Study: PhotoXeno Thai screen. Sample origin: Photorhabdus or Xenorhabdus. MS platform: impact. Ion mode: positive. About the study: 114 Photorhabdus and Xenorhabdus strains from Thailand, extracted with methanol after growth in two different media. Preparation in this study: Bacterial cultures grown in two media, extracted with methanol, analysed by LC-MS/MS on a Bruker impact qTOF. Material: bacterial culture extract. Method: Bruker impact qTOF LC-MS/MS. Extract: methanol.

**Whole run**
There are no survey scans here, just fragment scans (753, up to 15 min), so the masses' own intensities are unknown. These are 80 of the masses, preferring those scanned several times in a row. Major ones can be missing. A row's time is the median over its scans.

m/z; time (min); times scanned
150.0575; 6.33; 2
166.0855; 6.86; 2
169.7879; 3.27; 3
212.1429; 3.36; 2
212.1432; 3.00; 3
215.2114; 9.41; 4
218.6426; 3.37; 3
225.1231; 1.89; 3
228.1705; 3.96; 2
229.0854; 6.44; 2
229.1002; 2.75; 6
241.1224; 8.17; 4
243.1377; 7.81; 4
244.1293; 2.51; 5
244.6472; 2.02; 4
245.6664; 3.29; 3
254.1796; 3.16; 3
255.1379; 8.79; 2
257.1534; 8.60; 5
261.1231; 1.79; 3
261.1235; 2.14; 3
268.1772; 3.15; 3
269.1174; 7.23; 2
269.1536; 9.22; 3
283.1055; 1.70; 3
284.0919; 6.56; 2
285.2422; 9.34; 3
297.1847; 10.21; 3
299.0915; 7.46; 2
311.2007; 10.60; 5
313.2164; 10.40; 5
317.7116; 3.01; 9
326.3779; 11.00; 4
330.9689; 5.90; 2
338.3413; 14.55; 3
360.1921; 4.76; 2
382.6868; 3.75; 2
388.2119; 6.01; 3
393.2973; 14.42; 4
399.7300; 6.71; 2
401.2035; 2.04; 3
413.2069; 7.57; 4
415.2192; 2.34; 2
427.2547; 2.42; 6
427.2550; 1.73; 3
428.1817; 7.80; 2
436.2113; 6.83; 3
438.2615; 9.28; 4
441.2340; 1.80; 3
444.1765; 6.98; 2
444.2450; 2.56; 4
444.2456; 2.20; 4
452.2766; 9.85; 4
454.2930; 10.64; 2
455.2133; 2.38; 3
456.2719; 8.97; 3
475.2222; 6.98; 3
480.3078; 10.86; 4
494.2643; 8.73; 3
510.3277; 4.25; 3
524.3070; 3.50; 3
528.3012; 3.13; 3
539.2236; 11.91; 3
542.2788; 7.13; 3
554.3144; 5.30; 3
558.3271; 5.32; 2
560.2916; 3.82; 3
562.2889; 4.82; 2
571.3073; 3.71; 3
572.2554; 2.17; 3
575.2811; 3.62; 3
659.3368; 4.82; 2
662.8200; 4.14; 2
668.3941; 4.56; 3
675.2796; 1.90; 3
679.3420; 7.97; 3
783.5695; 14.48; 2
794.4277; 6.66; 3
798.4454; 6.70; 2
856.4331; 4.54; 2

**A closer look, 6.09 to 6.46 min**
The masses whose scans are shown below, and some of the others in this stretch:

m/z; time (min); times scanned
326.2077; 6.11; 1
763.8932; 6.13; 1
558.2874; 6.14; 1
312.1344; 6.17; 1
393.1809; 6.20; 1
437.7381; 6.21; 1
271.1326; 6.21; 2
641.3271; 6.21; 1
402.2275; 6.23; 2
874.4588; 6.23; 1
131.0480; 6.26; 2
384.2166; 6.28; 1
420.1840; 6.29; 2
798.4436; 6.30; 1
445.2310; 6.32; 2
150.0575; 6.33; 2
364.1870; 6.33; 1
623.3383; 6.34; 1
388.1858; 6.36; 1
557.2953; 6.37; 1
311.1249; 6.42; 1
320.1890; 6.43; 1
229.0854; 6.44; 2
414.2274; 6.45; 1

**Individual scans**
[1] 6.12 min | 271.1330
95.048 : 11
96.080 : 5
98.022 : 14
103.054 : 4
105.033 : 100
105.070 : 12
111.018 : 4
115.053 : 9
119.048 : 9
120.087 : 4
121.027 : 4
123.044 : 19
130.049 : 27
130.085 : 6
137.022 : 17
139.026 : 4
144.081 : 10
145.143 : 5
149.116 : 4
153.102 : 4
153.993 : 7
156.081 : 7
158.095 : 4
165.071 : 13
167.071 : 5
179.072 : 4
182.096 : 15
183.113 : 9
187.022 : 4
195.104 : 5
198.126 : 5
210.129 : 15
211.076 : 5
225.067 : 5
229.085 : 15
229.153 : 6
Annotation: Tentative composition C17H19O3+. A better scan would help confirm this. Confidence 0.80.
Annotated peaks: 229.085 C14H13O3+ loss of C3H6; 211.076 C14H11O2+ loss of C3H8O; 137.022 C7H5O3+; 123.044 C7H7O2+; 121.027 C7H5O2+; 119.048 C8H7O+; 115.053 C9H7+; 105.070 C8H9+; 105.033 C7H5O+; 103.054 C8H7+; 95.048 C6H7O+

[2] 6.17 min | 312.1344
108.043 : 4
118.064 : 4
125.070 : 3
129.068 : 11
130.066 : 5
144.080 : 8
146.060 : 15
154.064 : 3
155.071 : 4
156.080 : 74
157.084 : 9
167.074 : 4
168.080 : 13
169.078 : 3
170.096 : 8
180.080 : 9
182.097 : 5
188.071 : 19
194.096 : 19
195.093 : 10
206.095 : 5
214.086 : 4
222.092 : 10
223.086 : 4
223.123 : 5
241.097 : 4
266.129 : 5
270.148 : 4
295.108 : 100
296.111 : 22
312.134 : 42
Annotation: The ion is C17H18N3O3+. Confidence 0.99.
Annotated peaks: 312.134 precursor; 295.108 C17H15N2O3+ loss of NH3; 266.129 C16H16N3O+ loss of CH2O2; 241.097 C14H13N2O2+ loss of C3H5NO; 223.123 C15H15N2+ loss of C2H3NO3; 223.086 C14H11N2O+ loss of C3H7NO2; 222.092 C15H12NO+ loss of C2H6N2O2; 206.095 C15H12N+; 194.096 C14H12N+; 188.071 C11H10NO2+; 182.097 C13H12N+; 180.080 C13H10N+; 170.096 C12H12N+; 168.080 C12H10N+; 156.080 C11H10N+; 155.071 C8H11O3+; 146.060 C9H8NO+; 144.080 C10H10N+; 130.066 C9H8N+; 129.068 C10H9+; 118.064 C8H8N+

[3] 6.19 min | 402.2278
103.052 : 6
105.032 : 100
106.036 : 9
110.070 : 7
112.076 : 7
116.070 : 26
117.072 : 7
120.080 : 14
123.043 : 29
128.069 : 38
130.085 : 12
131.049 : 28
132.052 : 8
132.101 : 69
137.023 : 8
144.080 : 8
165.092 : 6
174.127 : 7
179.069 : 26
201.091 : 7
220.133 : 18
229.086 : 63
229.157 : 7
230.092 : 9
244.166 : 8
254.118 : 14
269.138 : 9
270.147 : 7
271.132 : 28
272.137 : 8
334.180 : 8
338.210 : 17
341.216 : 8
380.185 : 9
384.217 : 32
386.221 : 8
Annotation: Precursor loses H2O to 384.217, CH2O2 + H2O to 338.210. Formula candidates: C20H36NO5S+, score 0.53; C23H32NO5+, score 0.46. The first would be C20H35NO5S as [M+H]+. Under C20H36NO5S+: fragments: 384.217 C20H34NO4S+, 341.216 C19H33O3S+, 334.180 C19H28NO2S+, 271.132 C14H23O3S+, 270.147 C17H20NO2+, 254.118 C13H20NO2S+, 229.086 C11H17O3S+, 179.069 C10H11O3+, 174.127 C12H16N+, 165.092 C7H17O2S+, 144.080 C10H10N+, 137.023 C7H5O3+, 132.101 C6H14NO2+, 131.049 C9H7O+, 130.085 C6H12NO2+, 128.069 C6H10NO2+, 123.043 C7H7O2+, 116.070 C5H10NO2+, 112.076 C6H10NO+, 105.032 C7H5O+, 103.052 C8H7+. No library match.

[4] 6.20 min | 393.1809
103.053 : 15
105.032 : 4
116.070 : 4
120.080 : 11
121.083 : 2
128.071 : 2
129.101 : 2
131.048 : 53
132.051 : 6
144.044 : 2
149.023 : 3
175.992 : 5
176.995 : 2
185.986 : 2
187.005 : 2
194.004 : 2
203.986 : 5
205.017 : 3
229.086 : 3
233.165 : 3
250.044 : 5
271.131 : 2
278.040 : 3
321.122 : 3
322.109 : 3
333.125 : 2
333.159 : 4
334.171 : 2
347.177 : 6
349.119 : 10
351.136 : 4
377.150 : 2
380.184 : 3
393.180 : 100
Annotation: Precursor loses CH2O2 to 347.177. Formula candidates: C20H29N2O4S+, score 0.55. The first would be C20H28N2O4S as [M+H]+. Under C20H29N2O4S+: peaks explained: 351.136 C17H23N2O4S+, 349.119 C17H21N2O4S+, 347.177 C19H27N2O2S+, 333.159 C18H25N2O2S+, 322.109 C16H20NO4S+, 321.122 C16H21N2O3S+, 185.986 C6H4NO4S+, 149.023 C8H5O3+, 131.048 C9H7O+, 116.070 C5H10NO2+, 105.032 C7H5O+, 103.053 C8H7+. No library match.

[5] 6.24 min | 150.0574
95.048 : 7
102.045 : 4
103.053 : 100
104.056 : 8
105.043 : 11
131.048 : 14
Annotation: Tentative composition C5H12NO2S+. Some main peaks are unassigned, so the spectrum may be mixed.

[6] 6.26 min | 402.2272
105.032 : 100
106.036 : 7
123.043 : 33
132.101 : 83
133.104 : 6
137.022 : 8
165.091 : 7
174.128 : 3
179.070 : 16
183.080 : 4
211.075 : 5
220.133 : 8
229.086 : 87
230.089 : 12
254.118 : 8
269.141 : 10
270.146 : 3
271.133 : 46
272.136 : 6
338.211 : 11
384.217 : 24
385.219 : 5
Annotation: Precursor loses H2O to 384.217, CH2O2 + H2O to 338.211. No formula scored well. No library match.

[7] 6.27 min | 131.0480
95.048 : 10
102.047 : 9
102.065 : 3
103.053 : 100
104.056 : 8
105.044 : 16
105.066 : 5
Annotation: The ion is C9H7O+. Confidence 1.00.
Annotated peaks: 103.053 C8H7+ loss of CO

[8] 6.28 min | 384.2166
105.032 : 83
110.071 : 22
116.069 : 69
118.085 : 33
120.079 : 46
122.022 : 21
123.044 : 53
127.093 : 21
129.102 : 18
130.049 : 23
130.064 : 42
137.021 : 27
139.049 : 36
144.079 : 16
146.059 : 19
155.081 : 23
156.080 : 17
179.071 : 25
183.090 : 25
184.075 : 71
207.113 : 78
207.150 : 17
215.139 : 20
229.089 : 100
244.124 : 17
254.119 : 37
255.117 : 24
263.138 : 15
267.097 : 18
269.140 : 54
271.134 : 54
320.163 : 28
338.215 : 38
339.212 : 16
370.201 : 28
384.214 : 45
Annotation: Precursor loses CH2O2 to 338.215. Small ions: 118.085 C5H12NO2+, 116.069 C5H10NO2+. No formula scored well. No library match.

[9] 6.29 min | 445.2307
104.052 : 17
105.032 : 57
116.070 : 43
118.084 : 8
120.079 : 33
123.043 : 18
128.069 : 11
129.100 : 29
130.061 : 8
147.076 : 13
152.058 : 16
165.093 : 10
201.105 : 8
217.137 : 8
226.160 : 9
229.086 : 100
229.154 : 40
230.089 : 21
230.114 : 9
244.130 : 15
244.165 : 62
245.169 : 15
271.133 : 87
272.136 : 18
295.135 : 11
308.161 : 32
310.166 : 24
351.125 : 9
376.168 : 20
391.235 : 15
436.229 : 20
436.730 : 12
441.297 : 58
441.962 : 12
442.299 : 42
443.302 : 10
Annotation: Small ions: 118.084 C5H12NO2+, 116.070 C5H10NO2+. No formula scored well. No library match.

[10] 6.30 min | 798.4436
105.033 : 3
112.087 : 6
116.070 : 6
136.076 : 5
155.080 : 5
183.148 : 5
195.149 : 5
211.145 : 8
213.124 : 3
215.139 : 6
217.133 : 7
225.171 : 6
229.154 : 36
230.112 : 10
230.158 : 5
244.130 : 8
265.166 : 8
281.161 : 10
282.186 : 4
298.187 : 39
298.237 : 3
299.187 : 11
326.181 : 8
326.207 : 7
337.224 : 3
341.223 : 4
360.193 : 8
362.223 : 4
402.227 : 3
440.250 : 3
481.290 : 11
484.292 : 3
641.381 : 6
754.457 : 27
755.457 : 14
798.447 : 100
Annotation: Precursor loses CO2 to 754.457. Small ions: 116.070 C5H10NO2+. No formula scored well. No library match.

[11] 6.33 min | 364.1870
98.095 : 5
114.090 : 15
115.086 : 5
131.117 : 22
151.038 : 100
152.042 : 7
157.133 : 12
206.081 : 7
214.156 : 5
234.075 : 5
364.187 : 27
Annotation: Small ions: 115.086 C5H11N2O+, 98.095 C6H12N+. No formula scored well. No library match.

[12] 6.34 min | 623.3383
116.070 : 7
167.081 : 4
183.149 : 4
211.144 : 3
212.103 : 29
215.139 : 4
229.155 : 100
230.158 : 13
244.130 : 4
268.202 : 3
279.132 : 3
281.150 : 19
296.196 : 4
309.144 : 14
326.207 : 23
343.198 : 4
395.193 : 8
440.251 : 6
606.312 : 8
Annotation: C29H47N6O9+; most likely C29H46N6O9 as [M+H]+. No structure assigned. Confidence 0.93.
Annotated peaks: 606.312 C29H44N5O9+ loss of NH3; 395.193 C18H27N4O6+; 215.139 C10H19N2O3+; 212.103 C9H14N3O3+; 183.149 C10H19N2O+; 167.081 C8H11N2O2+; 116.070 C5H10NO2+

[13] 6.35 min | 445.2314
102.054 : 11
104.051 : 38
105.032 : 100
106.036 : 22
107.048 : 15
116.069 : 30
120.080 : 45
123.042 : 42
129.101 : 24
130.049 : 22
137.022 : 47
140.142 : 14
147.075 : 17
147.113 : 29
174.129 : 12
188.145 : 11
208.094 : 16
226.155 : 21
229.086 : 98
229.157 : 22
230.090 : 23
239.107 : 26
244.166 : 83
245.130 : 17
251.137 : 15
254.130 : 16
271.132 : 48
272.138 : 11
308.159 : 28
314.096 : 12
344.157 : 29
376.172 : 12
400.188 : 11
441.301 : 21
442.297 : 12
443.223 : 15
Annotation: Small ions: 140.142 C9H18N+, 116.069 C5H10NO2+, 102.054 C4H8NO2+. Formula candidates: C24H33N2O6+, score 0.12. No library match.

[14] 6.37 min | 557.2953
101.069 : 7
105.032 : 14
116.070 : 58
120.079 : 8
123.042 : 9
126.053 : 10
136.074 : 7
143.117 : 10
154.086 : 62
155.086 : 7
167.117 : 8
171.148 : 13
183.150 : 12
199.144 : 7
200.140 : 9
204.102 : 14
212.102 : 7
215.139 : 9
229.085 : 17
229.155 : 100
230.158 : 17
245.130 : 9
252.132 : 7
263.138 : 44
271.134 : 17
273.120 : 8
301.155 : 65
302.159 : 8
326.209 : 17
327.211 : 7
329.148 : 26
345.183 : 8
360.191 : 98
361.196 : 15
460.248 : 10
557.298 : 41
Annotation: Small ions: 116.070 C5H10NO2+, 101.069 C4H9N2O+. No formula scored well. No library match.

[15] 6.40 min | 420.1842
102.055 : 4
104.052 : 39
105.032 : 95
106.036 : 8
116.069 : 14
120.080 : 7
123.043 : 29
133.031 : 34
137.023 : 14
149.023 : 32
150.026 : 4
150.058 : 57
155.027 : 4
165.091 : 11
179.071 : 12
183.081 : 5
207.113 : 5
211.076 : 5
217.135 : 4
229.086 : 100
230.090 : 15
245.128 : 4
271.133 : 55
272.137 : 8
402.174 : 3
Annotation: Small ions: 116.069 C5H10NO2+. Formula candidates: C22H30NO5S+, score 0.19. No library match.

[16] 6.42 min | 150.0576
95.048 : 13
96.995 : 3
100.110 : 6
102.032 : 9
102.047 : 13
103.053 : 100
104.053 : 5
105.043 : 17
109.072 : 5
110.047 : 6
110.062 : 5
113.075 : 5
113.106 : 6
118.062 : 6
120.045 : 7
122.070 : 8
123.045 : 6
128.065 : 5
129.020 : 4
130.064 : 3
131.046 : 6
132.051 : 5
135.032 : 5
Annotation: Tentative composition C5H12NO2S+. Some main peaks are unassigned, so the spectrum may be mixed.

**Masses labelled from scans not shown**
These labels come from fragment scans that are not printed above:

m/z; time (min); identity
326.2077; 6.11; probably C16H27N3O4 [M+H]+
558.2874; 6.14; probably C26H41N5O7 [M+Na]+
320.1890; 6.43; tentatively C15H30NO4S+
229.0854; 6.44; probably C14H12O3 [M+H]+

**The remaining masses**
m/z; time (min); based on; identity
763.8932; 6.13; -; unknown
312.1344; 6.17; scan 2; C17H18N3O3+
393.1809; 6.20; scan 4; unknown
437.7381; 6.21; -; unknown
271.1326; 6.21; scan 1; tentatively C17H19O3+
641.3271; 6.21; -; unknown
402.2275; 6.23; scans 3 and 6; unknown
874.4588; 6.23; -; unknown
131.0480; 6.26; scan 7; C9H7O+
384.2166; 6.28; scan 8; unknown
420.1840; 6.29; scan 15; unknown
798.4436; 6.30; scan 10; unknown
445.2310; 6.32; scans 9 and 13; unknown
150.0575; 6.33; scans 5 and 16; tentatively C5H12NO2S+ (the spectrum may be mixed)
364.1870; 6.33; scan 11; unknown
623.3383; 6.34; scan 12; probably C29H46N6O9 [M+H]+
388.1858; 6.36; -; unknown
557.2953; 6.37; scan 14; unknown
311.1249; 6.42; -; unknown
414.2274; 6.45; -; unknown